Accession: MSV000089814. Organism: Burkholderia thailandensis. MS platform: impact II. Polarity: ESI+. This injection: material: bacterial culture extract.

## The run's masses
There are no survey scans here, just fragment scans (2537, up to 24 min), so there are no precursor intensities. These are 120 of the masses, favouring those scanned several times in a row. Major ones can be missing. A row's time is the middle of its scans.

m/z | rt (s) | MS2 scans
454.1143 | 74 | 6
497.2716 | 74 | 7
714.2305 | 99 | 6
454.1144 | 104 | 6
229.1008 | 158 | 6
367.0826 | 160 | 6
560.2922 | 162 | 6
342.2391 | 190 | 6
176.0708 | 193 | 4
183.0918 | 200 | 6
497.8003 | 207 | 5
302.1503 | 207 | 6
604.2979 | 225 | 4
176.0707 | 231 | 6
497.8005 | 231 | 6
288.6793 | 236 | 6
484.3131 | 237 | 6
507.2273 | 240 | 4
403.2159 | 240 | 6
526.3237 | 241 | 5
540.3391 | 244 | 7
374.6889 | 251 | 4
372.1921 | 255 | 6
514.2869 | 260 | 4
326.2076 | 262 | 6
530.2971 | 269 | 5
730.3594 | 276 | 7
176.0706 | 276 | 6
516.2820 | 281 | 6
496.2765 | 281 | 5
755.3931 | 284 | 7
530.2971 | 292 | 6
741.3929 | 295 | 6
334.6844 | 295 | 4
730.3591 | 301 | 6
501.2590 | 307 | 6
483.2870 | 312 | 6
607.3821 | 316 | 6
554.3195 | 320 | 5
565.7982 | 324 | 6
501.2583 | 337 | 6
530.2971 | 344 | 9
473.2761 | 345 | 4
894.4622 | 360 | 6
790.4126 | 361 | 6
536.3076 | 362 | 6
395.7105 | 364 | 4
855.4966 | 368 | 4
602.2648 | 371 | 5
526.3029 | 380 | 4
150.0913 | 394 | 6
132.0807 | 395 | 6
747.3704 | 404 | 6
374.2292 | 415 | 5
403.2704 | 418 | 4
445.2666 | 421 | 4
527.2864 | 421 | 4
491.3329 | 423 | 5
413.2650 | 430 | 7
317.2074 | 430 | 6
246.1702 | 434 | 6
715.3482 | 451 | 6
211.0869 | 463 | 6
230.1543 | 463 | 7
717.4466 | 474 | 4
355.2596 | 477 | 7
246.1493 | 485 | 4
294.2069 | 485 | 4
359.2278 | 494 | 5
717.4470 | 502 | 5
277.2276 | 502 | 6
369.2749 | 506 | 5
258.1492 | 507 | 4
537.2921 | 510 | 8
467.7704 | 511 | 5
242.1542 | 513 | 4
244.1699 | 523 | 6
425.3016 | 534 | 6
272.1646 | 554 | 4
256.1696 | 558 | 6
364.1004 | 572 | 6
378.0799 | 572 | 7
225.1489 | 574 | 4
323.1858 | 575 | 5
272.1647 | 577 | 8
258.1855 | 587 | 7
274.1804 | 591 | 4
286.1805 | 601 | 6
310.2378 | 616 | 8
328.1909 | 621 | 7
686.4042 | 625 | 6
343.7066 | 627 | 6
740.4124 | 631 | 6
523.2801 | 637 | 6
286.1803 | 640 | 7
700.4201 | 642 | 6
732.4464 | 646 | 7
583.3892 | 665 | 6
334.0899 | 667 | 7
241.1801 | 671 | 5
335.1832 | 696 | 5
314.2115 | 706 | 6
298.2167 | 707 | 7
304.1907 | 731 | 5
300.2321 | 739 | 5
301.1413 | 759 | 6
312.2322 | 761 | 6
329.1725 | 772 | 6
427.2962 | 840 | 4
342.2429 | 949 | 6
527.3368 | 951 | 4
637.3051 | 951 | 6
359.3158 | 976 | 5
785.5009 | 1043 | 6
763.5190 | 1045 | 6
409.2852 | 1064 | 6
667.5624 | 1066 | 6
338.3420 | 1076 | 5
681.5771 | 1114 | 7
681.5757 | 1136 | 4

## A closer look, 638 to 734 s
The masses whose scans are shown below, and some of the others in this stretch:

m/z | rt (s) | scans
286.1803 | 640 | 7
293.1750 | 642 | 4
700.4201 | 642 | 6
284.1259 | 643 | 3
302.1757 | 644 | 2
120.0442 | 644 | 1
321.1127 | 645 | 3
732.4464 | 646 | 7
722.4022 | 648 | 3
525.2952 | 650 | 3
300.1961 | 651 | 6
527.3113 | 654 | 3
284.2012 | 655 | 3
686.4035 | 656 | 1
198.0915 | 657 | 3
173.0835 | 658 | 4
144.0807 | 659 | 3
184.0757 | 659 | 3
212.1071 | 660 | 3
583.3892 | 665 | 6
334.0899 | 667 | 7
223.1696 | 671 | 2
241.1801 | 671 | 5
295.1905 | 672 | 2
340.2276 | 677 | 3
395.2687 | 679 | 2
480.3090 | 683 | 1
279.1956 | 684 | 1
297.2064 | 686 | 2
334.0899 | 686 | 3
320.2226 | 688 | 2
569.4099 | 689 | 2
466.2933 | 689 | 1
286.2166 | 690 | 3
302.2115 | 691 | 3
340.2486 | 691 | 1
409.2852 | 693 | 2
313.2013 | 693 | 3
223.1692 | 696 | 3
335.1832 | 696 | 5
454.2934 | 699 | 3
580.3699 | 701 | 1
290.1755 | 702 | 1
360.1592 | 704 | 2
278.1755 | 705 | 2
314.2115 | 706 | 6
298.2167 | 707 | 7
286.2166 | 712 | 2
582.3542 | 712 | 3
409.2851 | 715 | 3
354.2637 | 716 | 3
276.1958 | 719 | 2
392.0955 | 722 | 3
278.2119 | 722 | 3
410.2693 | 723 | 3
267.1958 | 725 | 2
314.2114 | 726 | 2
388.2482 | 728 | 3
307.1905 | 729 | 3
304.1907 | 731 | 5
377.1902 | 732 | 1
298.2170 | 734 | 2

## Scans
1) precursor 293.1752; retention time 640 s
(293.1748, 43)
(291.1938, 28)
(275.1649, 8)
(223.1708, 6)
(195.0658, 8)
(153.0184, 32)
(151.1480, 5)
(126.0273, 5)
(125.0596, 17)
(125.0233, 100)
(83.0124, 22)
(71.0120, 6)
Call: Composition C17H25O4+; not identified further. (p = 0.99).
Assigned peaks:
  71.0120 C3H3O2+
  83.0124 C4H3O2+
  125.0233 C6H5O3+ loss of C11H20O
  125.0596 C7H9O2+ loss of C10H16O2
  151.1480 C11H19+ loss of C6H6O4
  153.0184 C7H5O4+ loss of C10H20
  195.0658 C10H11O4+ loss of C7H14
  275.1649 C17H23O3+ loss of H2O
  293.1748 C17H25O4+ (precursor)

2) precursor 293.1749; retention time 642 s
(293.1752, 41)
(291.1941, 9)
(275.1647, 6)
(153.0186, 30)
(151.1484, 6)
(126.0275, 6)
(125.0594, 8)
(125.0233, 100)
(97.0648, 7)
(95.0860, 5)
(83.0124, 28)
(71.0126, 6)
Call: Composition C17H25O4+; not identified further. (p = 0.99).
Assigned peaks:
  71.0126 C3H3O2+
  83.0124 C4H3O2+
  95.0860 C7H11+ loss of C10H14O4
  97.0648 C6H9O+ loss of C11H16O3
  125.0233 C6H5O3+ loss of C11H20O
  125.0594 C7H9O2+ loss of C10H16O2
  151.1484 C11H19+ loss of C6H6O4
  153.0186 C7H5O4+ loss of C10H20
  275.1647 C17H23O3+ loss of H2O
  293.1752 C17H25O4+ (precursor)

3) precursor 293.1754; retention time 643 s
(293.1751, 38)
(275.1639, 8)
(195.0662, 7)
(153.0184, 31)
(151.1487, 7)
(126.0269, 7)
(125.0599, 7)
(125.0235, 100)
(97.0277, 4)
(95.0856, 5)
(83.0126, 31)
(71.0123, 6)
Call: Composition C17H25O4+; not identified further. (p = 0.99).
Assigned peaks:
  71.0123 C3H3O2+
  83.0126 C4H3O2+
  95.0856 C7H11+ loss of C10H14O4
  97.0277 C5H5O2+ loss of C12H20O2
  125.0235 C6H5O3+ loss of C11H20O
  125.0599 C7H9O2+ loss of C10H16O2
  151.1487 C11H19+ loss of C6H6O4
  153.0184 C7H5O4+ loss of C10H20
  275.1639 C17H23O3+ loss of H2O
  293.1751 C17H25O4+ (precursor)

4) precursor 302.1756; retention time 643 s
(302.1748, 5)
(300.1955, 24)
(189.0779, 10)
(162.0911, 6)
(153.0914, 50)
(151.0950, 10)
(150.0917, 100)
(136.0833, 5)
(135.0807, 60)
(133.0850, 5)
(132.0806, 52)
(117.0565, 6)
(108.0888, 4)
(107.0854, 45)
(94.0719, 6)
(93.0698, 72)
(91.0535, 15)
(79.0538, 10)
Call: Likely formula C18H23NO3 ([M+H]+, ion C18H24NO3+). (p = 0.77).
Assigned peaks:
  79.0538 C6H7+
  91.0535 C7H7+
  93.0698 C7H9+
  107.0854 C8H11+ loss of C10H13NO3
  132.0806 C9H10N+ loss of C9H14O3
  135.0807 C9H11O+ loss of C9H13NO2
  150.0917 C9H12NO+ loss of C9H12O2
  153.0914 C9H13O2+ loss of C9H11NO
  162.0911 C10H12NO+ loss of C8H12O2
  302.1748 C18H24NO3+ (precursor)

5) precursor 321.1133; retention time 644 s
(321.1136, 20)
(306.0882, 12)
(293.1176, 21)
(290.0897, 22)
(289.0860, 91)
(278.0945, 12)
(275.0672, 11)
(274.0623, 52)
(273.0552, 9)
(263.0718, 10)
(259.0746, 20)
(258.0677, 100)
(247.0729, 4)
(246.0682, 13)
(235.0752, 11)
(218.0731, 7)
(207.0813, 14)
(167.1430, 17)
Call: Composition C20H17O4+; not identified further. (p = 1.00).
Assigned peaks:
  207.0813 C15H11O+ loss of C5H6O3
  235.0752 C16H11O2+ loss of C4H6O2
  246.0682 C17H10O2+•
  258.0677 C18H10O2+•
  259.0746 C18H11O2+ loss of C2H6O2
  274.0623 C18H10O3+•
  278.0945 C18H14O3+•
  289.0860 C19H13O3+ loss of CH4O
  293.1176 C19H17O3+ loss of CO
  306.0882 C19H14O4+•
  321.1136 C20H17O4+ (precursor)

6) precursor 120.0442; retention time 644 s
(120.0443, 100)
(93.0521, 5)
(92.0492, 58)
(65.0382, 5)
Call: Best structure, with high confidence: 2-Aminobenzoic acid, Nc1ccccc1C(=O)O (C7H7NO2, [M+H-H2O]+). (p = 0.93).
Structure candidates for C7H7NO2 [M+H-H2O]+, most likely first:
  2-Aminobenzoic acid, Nc1ccccc1C(=O)O: 0.93
  not listed: 0.07
Assigned peaks:
  65.0382 C5H5+ loss of C2HNO
  92.0492 C6H6N+ loss of CO
  120.0443 C7H6NO+ (precursor)

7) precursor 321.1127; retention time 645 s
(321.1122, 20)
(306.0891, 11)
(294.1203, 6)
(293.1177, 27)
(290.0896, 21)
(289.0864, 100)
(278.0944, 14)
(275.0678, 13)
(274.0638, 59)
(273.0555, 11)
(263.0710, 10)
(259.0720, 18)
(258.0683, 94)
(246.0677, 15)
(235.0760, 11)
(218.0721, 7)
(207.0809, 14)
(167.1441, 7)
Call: Likely formula C20H16O4 ([M+H]+, ion C20H17O4+). (p = 0.96).
Structure candidates for C20H16O4 [M+H]+, most likely first:
  Betulinan A, COC1=C(c2ccccc2)C(=O)C(OC)=C(c2ccccc2)C1=O: 0.13
  COC12OC1(OC)C1OC1c1c2c2ccccc2c2ccccc12: 0.04
  not listed: 0.83
Assigned peaks:
  207.0809 C15H11O+ loss of C5H6O3
  235.0760 C16H11O2+ loss of C4H6O2
  246.0677 C17H10O2+•
  258.0683 C18H10O2+•
  263.0710 C17H11O3+ loss of C3H6O
  278.0944 C18H14O3+•
  289.0864 C19H13O3+ loss of CH4O
  293.1177 C19H17O3+ loss of CO
  306.0891 C19H14O4+•
  321.1122 C20H17O4+ (precursor)

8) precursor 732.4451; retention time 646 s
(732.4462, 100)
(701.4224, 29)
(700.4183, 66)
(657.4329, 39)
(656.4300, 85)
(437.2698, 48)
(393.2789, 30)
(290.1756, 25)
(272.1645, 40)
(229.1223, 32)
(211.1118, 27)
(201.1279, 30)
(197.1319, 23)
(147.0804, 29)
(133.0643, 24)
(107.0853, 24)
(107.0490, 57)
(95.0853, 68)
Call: Precursor loses CH4O to 700.4183. By mass alone: 107.0853 C8H11+, 107.0490 C7H7O+, 95.0853 C7H11+. Tentative formulas, best first: C37H67NO11P+, score 0.41.

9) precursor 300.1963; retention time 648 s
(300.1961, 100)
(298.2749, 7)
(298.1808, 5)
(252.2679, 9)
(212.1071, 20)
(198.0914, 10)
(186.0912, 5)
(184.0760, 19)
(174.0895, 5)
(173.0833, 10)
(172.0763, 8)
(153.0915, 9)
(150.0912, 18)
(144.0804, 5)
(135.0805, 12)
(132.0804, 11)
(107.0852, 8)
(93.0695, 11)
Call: Level 4: C19H25NO2 | [M+H]+.
Assigned peaks:
  93.0695 C7H9+
  107.0852 C8H11+ loss of C11H15NO2
  132.0804 C9H10N+ loss of C10H16O2
  135.0805 C9H11O+ loss of C10H15NO
  144.0804 C10H10N+ loss of C9H16O2
  150.0912 C9H12NO+ loss of C10H14O
  153.0915 C9H13O2+ loss of C10H13N
  172.0763 C11H10NO+ loss of C8H16O
  173.0833 C11H11NO+•
  184.0760 C12H10NO+ loss of C7H16O
  186.0912 C12H12NO+ loss of C7H14O
  198.0914 C13H12NO+ loss of C6H14O
  212.1071 C14H14NO+ loss of C5H12O
  300.1961 C19H26NO2+ (precursor)

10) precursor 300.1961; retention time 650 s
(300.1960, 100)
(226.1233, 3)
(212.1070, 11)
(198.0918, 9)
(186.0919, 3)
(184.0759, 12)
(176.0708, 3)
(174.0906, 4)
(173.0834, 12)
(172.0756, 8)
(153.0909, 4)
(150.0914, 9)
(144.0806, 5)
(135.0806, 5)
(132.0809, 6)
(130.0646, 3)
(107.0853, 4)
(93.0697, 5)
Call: [M+H]+ of C19H25NO2; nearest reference CCCCCCC=CCc1c(C)c(O)c2ccccc2[n+]1[O-], or a close isomer.
Assigned peaks:
  130.0646 C9H8N+ loss of C10H18O2
  132.0809 C9H10N+ loss of C10H16O2
  144.0806 C10H10N+ loss of C9H16O2
  172.0756 C11H10NO+ loss of C8H16O
  173.0834 C11H11NO+•
  174.0906 C11H12NO+ loss of C8H14O
  176.0708 C10H10NO2+ loss of C9H16
  184.0759 C12H10NO+ loss of C7H16O
  186.0919 C12H12NO+ loss of C7H14O
  198.0918 C13H12NO+ loss of C6H14O
  212.1070 C14H14NO+ loss of C5H12O
  226.1233 C15H16NO+ loss of C4H10O
  300.1960 C19H26NO2+ (precursor)

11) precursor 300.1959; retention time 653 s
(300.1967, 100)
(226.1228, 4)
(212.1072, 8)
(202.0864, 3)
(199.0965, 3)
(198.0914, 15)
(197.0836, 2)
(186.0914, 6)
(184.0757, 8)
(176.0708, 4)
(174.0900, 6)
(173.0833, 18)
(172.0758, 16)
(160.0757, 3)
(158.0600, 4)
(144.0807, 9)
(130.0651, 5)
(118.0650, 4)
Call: [M+H]+ of C19H25NO2; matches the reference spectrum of CCCCCCC=CCc1c(C)c(O)c2ccccc2[n+]1[O-].
Assigned peaks:
  118.0650 C8H8N+ loss of C11H18O2
  130.0651 C9H8N+ loss of C10H18O2
  144.0807 C10H10N+ loss of C9H16O2
  158.0600 C10H8NO+ loss of C9H18O
  160.0757 C10H10NO+ loss of C9H16O
  172.0758 C11H10NO+ loss of C8H16O
  173.0833 C11H11NO+•
  176.0708 C10H10NO2+ (piece *c1c(C)c(O)c2ccccc2[n+]1[O-])
  184.0757 C12H10NO+ loss of C7H16O
  186.0914 C12H12NO+ loss of C7H14O
  197.0836 C13H11NO+•
  198.0914 C13H12NO+ loss of C6H14O
  202.0864 C12H12NO2+ loss of C7H14
  212.1072 C14H14NO+ loss of C5H12O
  226.1228 C15H16NO+ loss of C4H10O
  300.1967 C19H26NO2+ (precursor)

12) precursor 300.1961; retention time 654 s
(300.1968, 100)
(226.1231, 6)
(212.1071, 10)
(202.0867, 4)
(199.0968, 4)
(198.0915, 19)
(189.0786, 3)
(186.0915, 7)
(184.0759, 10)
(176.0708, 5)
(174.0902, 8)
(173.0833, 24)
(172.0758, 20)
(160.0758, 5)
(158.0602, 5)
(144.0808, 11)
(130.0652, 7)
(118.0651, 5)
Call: C19H25NO2, [M+H]+, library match (level 2). SMILES CCCCCCC=CCc1c(C)c(O)c2ccccc2[n+]1[O-].
Assigned peaks:
  118.0651 C8H8N+ loss of C11H18O2
  130.0652 C9H8N+ loss of C10H18O2
  144.0808 C10H10N+ loss of C9H16O2
  158.0602 C10H8NO+ loss of C9H18O
  160.0758 C10H10NO+ loss of C9H16O
  172.0758 C11H10NO+ loss of C8H16O
  173.0833 C11H11NO+•
  176.0708 C10H10NO2+ (piece *c1c(C)c(O)c2ccccc2[n+]1[O-])
  184.0759 C12H10NO+ loss of C7H16O
  186.0915 C12H12NO+ loss of C7H14O
  189.0786 C11H11NO2+•
  198.0915 C13H12NO+ loss of C6H14O
  202.0867 C12H12NO2+ loss of C7H14
  212.1071 C14H14NO+ loss of C5H12O
  226.1231 C15H16NO+ loss of C4H10O
  300.1968 C19H26NO2+ (precursor)

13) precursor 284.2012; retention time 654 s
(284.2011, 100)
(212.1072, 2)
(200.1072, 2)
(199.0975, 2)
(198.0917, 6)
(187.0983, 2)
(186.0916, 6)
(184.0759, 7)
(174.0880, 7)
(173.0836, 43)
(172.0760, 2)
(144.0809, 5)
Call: Composition C19H26NO+; not identified further. (p = 1.00). Class: Quinolines and derivatives.
Assigned peaks:
  144.0809 C10H10N+ loss of C9H16O
  172.0760 C11H10NO+ loss of C8H16
  173.0836 C11H11NO+•
  184.0759 C12H10NO+ loss of C7H16
  186.0916 C12H12NO+ loss of C7H14
  198.0917 C13H12NO+ loss of C6H14
  200.1072 C13H14NO+ loss of C6H12
  212.1072 C14H14NO+ loss of C5H12
  284.2011 C19H26NO+ (precursor)

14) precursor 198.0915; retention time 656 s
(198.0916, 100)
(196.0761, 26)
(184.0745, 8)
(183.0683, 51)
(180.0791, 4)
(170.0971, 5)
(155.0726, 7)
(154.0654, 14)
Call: Composition C13H12NO+; not identified further. (p = 1.00).
Assigned peaks:
  154.0654 C11H8N+ loss of C2H4O
  155.0726 C11H9N+•
  170.0971 C12H12N+ loss of CO
  183.0683 C12H9NO+•
  198.0916 C13H12NO+ (precursor)

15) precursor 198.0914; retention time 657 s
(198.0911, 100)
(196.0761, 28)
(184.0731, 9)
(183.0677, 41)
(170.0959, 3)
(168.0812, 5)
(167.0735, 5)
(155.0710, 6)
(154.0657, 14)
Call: Composition C13H12NO+; not identified further. (p = 1.00).
Assigned peaks:
  154.0657 C11H8N+ loss of C2H4O
  167.0735 C12H9N+•
  168.0812 C12H10N+ loss of CH2O
  170.0959 C12H12N+ loss of CO
  183.0677 C12H9NO+•
  198.0911 C13H12NO+ (precursor)

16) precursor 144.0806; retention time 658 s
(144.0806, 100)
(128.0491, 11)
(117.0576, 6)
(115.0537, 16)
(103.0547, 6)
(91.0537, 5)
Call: Composition C10H10N+; not identified further. (p = 1.00).
Assigned peaks:
  91.0537 C7H7+ loss of C3H3N
  103.0547 C8H7+ loss of C2H3N
  115.0537 C9H7+ loss of CH3N
  117.0576 C8H7N+•
  128.0491 C9H6N+ loss of CH4
  144.0806 C10H10N+ (precursor)

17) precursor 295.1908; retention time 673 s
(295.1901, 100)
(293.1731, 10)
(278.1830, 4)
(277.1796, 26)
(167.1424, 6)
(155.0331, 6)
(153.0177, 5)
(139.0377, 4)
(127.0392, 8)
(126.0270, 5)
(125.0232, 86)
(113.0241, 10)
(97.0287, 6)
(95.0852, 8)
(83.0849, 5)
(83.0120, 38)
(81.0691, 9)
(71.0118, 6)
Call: Likely formula C17H26O4 ([M+H]+, ion C17H27O4+). (p = 0.94).
Assigned peaks:
  71.0118 C3H3O2+
  81.0691 C6H9+
  83.0120 C4H3O2+
  83.0849 C6H11+
  95.0852 C7H11+
  97.0287 C5H5O2+ loss of C12H22O2
  113.0241 C5H5O3+ loss of C12H22O
  125.0232 C6H5O3+ loss of C11H22O
  127.0392 C6H7O3+ loss of C11H20O
  153.0177 C7H5O4+ loss of C10H22
  155.0331 C7H7O4+ loss of C10H20
  167.1424 C11H19O+ loss of C6H8O3
  277.1796 C17H25O3+ loss of H2O
  295.1901 C17H27O4+ (precursor)

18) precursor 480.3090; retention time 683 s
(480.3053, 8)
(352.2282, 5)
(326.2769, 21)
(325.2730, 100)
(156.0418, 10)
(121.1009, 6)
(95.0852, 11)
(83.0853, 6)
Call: Composition C23H47NO7P+; not identified further. (p = 1.00). Class: Glycerophospholipids.
Assigned peaks:
  83.0853 C6H11+
  95.0852 C7H11+
  121.1009 C9H13+
  156.0418 C3H11NO4P+
  325.2730 C20H37O3+ loss of C3H10NO4P
  480.3053 C23H47NO7P+ (precursor)

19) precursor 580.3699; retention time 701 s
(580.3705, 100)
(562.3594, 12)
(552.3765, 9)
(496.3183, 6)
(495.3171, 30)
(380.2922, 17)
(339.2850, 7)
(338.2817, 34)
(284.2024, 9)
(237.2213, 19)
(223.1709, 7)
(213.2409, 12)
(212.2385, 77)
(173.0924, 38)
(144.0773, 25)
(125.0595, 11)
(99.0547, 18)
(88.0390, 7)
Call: Precursor loses H2O to 562.3594. By mass alone: 173.0924 C7H13N2O3+, 125.0595 C7H9O2+, 99.0547 C4H7N2O+, 88.0390 C3H6NO2+.

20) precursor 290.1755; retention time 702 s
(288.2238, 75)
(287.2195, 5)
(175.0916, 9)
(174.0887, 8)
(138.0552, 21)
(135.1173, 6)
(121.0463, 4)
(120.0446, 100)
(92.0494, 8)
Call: Best ion formula, uncertain: C17H24NO3+. (p = 0.81).
Assigned peaks:
  92.0494 C6H6N+ loss of C11H18O3
  120.0446 C7H6NO+ loss of C10H18O2
  135.1173 C10H15+ loss of C7H9NO3
  138.0552 C7H8NO2+ loss of C10H16O

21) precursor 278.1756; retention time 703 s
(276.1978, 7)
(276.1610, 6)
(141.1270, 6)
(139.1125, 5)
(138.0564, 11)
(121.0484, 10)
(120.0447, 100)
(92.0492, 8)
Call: Likely formula C16H23NO3 ([M+H]+, ion C16H24NO3+). (p = 0.99). Class: Benzene and substituted derivatives.
Structure candidates for C16H23NO3 [M+H]+, most likely first:
  2-(nonanoylamino)benzoic acid, CCCCCCCCC(=O)Nc1ccccc1C(=O)O (in silico): 0.13
  not listed: 0.87
Assigned peaks:
  92.0492 C6H6N+ loss of C10H18O3
  120.0447 C7H6NO+ loss of C9H18O2
  139.1125 C9H15O+ loss of C7H9NO2
  141.1270 C9H17O+ loss of C7H7NO2

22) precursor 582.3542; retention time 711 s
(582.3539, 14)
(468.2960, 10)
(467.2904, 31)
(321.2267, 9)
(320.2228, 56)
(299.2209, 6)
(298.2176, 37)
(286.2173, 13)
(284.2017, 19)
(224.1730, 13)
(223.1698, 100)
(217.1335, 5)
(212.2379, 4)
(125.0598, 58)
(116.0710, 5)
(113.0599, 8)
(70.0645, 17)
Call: Likely formula C33H47N3O6 ([M+H]+, ion C33H48N3O6+). (p = 0.71).
Assigned peaks:
  70.0645 C4H8N+
  113.0599 C6H9O2+
  116.0710 C5H10NO2+
  125.0598 C7H9O2+
  212.2379 C14H30N+
  217.1335 C13H17N2O+
  223.1698 C14H23O2+
  284.2017 C19H26NO+
  286.2173 C19H28NO+
  298.2176 C20H28NO+
  320.2228 C19H30NO3+
  467.2904 C28H39N2O4+ loss of C5H9NO2
  582.3539 C33H48N3O6+ (precursor)

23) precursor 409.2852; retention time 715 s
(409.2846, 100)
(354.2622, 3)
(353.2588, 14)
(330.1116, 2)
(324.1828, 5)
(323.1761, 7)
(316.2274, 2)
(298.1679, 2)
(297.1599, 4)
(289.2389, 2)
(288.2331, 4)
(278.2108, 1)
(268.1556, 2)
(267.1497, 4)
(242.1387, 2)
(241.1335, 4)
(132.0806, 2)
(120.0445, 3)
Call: Likely formula C26H36N2O2 ([M+H]+, ion C26H37N2O2+). (p = 0.75).
Assigned peaks:
  120.0445 C7H6NO+
  132.0806 C9H10N+
  241.1335 C15H17N2O+ loss of C11H20O
  267.1497 C17H19N2O+ loss of C9H18O
  278.2108 C17H28NO2+ loss of C9H9N
  288.2331 C19H30NO+ loss of C7H7NO
  289.2389 C19H31NO+•
  297.1599 C18H21N2O2+ loss of C8H16
  298.1679 C18H22N2O2+•
  316.2274 C20H30NO2+ loss of C6H7N
  323.1761 C20H23N2O2+ loss of C6H14
  324.1828 C20H24N2O2+•
  353.2588 C23H33N2O+ loss of C3H4O
  409.2846 C26H37N2O2+ (precursor)

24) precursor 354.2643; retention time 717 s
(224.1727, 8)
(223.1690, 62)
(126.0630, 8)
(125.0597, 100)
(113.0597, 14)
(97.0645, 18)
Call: Composition C20H36NO4+; not identified further. (p = 0.91).
Assigned peaks:
  97.0645 C6H9O+
  113.0597 C6H9O2+
  125.0597 C7H9O2+
  223.1690 C14H23O2+ loss of C6H13NO2

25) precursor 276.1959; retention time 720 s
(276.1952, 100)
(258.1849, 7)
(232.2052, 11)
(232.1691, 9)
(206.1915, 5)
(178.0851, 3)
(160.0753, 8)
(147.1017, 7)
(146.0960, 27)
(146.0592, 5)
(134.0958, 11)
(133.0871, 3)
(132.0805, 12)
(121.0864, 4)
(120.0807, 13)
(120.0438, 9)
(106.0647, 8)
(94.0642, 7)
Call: Composition C17H26NO2+; not identified further. (p = 1.00).
Assigned peaks:
  94.0642 C6H8N+ loss of C11H18O2
  106.0647 C7H8N+ loss of C10H18O2
  120.0438 C7H6NO+ loss of C10H20O
  120.0807 C8H10N+ loss of C9H16O2
  132.0805 C9H10N+ loss of C8H16O2
  134.0958 C9H12N+ loss of C8H14O2
  146.0592 C9H8NO+ loss of C8H18O
  146.0960 C10H12N+ loss of C7H14O2
  160.0753 C10H10NO+ loss of C7H16O
  232.1691 C15H22NO+ loss of C2H4O
  232.2052 C16H26N+ loss of CO2
  258.1849 C17H24NO+ loss of H2O
  276.1952 C17H26NO2+ (precursor)

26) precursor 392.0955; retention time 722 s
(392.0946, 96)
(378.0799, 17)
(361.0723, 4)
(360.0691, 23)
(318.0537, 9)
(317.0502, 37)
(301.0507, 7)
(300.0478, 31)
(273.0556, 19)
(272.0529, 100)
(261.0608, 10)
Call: Best ion formula, uncertain: C22H18NO4S+. (p = 0.50).
Structure candidates for C22H17NO4S [M+H]+, most likely first:
  COC(=O)C(C(=O)OC)c1cc2ccccc2cc1-c1nc2ccccc2s1: 0.09
  dimethyl 1-dibenzothiophen-3-ylazepine-2,3-dicarboxylate, COC(=O)C1=C(C(=O)OC)N(c2ccc3c(c2)sc2ccccc23)C=CC=C1: 0.08
  not listed: 0.83
Assigned peaks:
  272.0529 C18H10NS+ loss of C4H8O4
  300.0478 C19H10NOS+ loss of C3H8O3
  317.0502 C19H11NO2S+•
  360.0691 C21H14NO3S+ loss of CH4O
  378.0799 C21H16NO4S+ loss of CH2
  392.0946 C22H18NO4S+ (precursor)

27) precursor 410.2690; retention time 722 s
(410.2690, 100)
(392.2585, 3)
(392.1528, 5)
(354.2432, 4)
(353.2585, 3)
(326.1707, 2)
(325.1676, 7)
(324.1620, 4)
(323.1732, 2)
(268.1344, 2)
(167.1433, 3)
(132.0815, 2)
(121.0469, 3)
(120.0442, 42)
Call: Best ion formula, uncertain: C26H36NO3+. (p = 0.60).
Assigned peaks:
  120.0442 C7H6NO+
  132.0815 C9H10N+
  167.1433 C11H19O+
  325.1676 C20H23NO3+•
  354.2432 C23H32NO2+ loss of C3H4O
  392.2585 C26H34NO2+ loss of H2O
  410.2690 C26H36NO3+ (precursor)

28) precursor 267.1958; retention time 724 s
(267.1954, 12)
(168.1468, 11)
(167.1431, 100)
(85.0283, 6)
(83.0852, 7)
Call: Likely formula C16H26O3 ([M+H]+, ion C16H27O3+). (p = 0.72).
Assigned peaks:
  83.0852 C6H11+ loss of C10H16O3
  85.0283 C4H5O2+ loss of C12H22O
  167.1431 C11H19O+ loss of C5H8O2
  267.1954 C16H27O3+ (precursor)

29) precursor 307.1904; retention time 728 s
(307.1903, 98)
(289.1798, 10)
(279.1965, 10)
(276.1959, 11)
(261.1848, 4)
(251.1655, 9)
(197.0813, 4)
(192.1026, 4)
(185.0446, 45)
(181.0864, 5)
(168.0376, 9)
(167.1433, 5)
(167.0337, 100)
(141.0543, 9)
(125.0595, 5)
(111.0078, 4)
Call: Likely formula C18H26O4 ([M+H]+, ion C18H27O4+). (p = 0.80).
Structure candidates for C18H26O4 [M+H]+, most likely first:
  1-(2-hydroxy-5-propanoylfuran-3-yl)-2-methyldec-2-en-1-one, CCCCCCCC=C(C)C(=O)c1cc(C(=O)CC)oc1O: 0.20
  Iso-malleicyprol, CCCCCCCC=C(C)C(=O)c1cc(C2(O)CC2)oc1O: 0.17
  not listed: 0.63
Assigned peaks:
  111.0078 C5H3O3+ loss of C13H24O
  125.0595 C7H9O2+ loss of C11H18O2
  141.0543 C7H9O3+ loss of C11H18O
  167.0337 C8H7O4+ loss of C10H20
  167.1433 C11H19O+ loss of C7H8O3
  181.0864 C10H13O3+ loss of C8H14O
  197.0813 C10H13O4+ loss of C8H14
  261.1848 C17H25O2+ loss of CH2O2
  289.1798 C18H25O3+ loss of H2O
  307.1903 C18H27O4+ (precursor)

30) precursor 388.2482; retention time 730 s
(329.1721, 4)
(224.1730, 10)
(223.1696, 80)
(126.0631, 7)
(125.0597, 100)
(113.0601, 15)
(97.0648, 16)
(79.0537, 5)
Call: Best ion formula, uncertain: C23H34NO4+. (p = 0.79).
Assigned peaks:
  79.0537 C6H7+
  97.0648 C6H9O+
  113.0601 C6H9O2+
  125.0597 C7H9O2+
  223.1696 C14H23O2+ loss of C9H11NO2

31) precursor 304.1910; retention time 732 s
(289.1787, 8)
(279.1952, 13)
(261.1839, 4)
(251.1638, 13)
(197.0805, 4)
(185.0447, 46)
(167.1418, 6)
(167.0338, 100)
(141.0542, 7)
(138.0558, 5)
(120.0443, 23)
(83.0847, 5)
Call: Best ion formula, uncertain: C18H26NO3+. This spectrum alone may not be enough to confirm it. Some main peaks are unassigned, so the spectrum may be mixed.

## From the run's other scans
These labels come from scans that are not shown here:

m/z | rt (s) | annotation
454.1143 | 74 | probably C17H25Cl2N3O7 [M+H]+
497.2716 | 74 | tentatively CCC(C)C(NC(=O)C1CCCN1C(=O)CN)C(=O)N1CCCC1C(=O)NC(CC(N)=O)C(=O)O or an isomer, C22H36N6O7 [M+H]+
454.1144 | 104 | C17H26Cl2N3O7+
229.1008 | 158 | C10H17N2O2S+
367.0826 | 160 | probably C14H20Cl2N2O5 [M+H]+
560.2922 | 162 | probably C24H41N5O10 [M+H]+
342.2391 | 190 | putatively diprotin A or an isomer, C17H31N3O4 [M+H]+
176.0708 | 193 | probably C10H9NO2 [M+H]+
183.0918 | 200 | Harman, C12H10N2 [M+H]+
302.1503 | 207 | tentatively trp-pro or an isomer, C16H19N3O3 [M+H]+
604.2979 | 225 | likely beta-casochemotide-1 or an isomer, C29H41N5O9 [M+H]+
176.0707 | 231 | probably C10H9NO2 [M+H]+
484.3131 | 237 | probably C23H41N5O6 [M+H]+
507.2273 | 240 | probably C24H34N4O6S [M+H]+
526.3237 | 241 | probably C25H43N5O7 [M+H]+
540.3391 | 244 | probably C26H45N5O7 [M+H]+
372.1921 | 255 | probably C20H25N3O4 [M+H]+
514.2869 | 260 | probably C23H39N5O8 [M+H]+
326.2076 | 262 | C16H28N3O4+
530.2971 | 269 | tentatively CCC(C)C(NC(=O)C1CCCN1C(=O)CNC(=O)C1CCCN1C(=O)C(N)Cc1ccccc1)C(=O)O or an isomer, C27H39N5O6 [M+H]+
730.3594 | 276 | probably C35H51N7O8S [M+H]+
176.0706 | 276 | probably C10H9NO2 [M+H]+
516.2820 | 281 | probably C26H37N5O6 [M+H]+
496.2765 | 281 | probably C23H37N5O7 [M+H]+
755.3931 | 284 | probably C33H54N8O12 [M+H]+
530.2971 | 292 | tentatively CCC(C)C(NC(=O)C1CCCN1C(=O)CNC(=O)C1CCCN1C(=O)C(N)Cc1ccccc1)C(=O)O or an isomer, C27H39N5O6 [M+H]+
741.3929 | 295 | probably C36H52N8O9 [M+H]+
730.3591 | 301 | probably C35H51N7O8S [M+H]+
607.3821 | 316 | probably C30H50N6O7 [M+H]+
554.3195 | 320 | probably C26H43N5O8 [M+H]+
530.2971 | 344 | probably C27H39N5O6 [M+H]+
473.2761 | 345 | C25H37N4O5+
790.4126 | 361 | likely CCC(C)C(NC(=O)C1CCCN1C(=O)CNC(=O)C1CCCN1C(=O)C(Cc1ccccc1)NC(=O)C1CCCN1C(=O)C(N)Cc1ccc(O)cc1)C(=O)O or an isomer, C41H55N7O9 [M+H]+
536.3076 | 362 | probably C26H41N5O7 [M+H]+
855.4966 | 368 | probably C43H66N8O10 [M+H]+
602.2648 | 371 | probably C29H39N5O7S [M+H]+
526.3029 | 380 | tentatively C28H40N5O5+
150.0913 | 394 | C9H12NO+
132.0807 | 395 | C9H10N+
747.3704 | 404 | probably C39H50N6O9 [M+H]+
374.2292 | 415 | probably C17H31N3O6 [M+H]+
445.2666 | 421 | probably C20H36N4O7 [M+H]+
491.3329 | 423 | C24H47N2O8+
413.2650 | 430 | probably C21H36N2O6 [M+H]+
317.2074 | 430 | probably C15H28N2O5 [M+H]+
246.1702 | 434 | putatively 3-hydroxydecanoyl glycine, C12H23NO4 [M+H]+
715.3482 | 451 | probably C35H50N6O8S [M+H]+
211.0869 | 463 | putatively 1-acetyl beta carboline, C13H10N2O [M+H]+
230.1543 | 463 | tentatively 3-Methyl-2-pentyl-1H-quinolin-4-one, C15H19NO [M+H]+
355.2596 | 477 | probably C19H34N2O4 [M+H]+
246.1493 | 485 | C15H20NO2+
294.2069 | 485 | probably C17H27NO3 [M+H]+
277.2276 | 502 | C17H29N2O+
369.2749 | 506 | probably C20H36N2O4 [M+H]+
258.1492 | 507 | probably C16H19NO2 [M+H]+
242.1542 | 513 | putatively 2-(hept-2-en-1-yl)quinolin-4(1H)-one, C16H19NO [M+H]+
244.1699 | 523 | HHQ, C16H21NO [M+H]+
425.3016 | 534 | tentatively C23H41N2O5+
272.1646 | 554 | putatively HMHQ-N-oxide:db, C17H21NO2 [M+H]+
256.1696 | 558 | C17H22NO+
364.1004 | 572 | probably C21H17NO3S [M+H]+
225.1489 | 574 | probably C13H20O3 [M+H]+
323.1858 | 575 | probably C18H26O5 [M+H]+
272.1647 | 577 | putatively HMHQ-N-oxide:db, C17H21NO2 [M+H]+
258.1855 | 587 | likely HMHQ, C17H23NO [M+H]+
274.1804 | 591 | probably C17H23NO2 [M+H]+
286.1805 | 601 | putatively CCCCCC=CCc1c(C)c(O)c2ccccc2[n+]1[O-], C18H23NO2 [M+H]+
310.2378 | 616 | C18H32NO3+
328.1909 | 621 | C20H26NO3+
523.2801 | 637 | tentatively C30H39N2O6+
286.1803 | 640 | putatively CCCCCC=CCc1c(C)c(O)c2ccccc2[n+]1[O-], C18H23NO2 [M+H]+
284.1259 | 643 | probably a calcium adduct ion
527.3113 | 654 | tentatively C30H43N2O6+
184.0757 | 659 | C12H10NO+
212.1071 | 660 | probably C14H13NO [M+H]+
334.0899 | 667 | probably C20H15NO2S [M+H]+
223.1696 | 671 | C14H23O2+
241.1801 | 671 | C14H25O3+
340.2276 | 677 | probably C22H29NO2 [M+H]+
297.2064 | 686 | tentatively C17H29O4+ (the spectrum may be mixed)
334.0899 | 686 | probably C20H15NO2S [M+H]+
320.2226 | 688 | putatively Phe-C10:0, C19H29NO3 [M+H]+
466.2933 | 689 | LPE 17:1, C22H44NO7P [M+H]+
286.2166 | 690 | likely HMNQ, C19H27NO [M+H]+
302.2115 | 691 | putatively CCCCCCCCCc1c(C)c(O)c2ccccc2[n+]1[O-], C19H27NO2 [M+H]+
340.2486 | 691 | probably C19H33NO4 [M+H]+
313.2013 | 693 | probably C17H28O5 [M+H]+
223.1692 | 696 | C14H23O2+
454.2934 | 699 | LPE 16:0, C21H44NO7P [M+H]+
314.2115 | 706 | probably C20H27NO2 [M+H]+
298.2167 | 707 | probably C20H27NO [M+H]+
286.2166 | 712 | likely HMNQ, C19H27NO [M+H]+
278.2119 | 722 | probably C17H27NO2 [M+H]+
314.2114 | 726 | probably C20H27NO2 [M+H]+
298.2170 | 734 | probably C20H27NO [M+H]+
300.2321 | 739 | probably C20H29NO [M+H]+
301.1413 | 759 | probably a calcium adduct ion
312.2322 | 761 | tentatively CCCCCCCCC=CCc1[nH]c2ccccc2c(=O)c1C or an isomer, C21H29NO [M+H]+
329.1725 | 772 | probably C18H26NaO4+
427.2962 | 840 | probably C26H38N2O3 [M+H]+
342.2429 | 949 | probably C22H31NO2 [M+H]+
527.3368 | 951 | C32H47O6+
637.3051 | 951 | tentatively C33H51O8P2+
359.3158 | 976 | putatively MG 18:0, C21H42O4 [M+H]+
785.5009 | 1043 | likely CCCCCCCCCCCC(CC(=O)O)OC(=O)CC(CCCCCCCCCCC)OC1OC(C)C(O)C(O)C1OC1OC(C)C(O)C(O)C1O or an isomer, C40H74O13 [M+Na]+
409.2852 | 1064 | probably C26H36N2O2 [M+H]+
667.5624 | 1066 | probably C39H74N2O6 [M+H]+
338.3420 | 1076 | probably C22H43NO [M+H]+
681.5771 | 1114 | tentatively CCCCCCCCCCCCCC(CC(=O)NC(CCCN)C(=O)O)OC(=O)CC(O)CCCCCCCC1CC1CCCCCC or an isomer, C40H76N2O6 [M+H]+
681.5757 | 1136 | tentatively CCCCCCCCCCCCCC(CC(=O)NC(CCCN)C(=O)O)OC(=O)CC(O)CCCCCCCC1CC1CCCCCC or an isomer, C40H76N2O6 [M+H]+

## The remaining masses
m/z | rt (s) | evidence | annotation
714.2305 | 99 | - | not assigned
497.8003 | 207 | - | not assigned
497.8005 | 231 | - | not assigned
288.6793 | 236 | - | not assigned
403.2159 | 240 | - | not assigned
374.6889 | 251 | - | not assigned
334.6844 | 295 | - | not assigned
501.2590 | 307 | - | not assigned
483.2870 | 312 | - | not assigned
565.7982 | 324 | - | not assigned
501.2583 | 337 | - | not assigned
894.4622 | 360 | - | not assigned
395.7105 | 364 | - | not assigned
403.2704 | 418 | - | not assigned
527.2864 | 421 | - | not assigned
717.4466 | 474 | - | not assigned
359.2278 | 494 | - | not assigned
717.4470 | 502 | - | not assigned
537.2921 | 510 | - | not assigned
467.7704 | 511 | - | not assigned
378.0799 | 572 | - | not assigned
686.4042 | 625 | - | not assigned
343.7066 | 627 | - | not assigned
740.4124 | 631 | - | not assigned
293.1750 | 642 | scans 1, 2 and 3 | C17H25O4+
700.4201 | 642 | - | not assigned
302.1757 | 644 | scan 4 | probably C18H23NO3 [M+H]+
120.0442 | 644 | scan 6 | 2-Aminobenzoic acid, C7H7NO2 [M+H-H2O]+
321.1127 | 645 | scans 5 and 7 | probably C20H16O4 [M+H]+
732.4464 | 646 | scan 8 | not assigned
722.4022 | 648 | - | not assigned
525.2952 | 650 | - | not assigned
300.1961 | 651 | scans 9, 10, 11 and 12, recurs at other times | putatively CCCCCCC=CCc1c(C)c(O)c2ccccc2[n+]1[O-], C19H25NO2 [M+H]+ (perhaps background, or a peak's tail)
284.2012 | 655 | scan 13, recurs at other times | C19H26NO+ (perhaps background, or a peak's tail)
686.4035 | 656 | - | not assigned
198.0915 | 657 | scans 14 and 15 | C13H12NO+
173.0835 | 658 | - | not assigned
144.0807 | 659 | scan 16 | C10H10N+
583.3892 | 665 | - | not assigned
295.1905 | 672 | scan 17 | probably C17H26O4 [M+H]+
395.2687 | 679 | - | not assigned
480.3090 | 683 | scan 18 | C23H47NO7P+
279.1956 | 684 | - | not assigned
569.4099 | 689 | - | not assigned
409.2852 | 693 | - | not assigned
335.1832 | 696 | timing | probably [M+Na]+ of the molecule that gives 313.2013 (C17H28O5)
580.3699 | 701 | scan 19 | not assigned
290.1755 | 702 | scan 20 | tentatively C17H24NO3+
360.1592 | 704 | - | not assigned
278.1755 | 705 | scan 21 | probably C16H23NO3 [M+H]+
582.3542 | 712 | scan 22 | probably C33H47N3O6 [M+H]+
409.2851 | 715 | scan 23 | probably C26H36N2O2 [M+H]+
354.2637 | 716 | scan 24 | C20H36NO4+
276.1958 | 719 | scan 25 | C17H26NO2+
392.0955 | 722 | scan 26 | tentatively C22H18NO4S+
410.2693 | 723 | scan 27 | tentatively C26H36NO3+
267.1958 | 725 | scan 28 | probably C16H26O3 [M+H]+
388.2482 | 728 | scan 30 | tentatively C23H34NO4+
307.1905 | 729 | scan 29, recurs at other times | probably C18H26O4 [M+H]+ (perhaps background, or a peak's tail)
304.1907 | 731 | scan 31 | tentatively C18H26NO3+ (the spectrum may be mixed)
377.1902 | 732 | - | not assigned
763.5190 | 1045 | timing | probably [M+H]+ of the molecule that gives 785.5009 (C40H74O13)

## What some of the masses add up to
- At 693 s, 2 masses probably come from one molecule, C17H28O5: 313.2013 [M+H]+ and 335.1832 [M+Na]+.
- At 1043 s, 2 masses probably come from one molecule, likely CCCCCCCCCCCC(CC(=O)O)OC(=O)CC(CCCCCCCCCCC)OC1OC(C)C(O)C(O)C1OC1OC(C)C(O)C(O)C1O or an isomer (C40H74O13): 785.5009 [M+Na]+ and 763.5190 [M+H]+.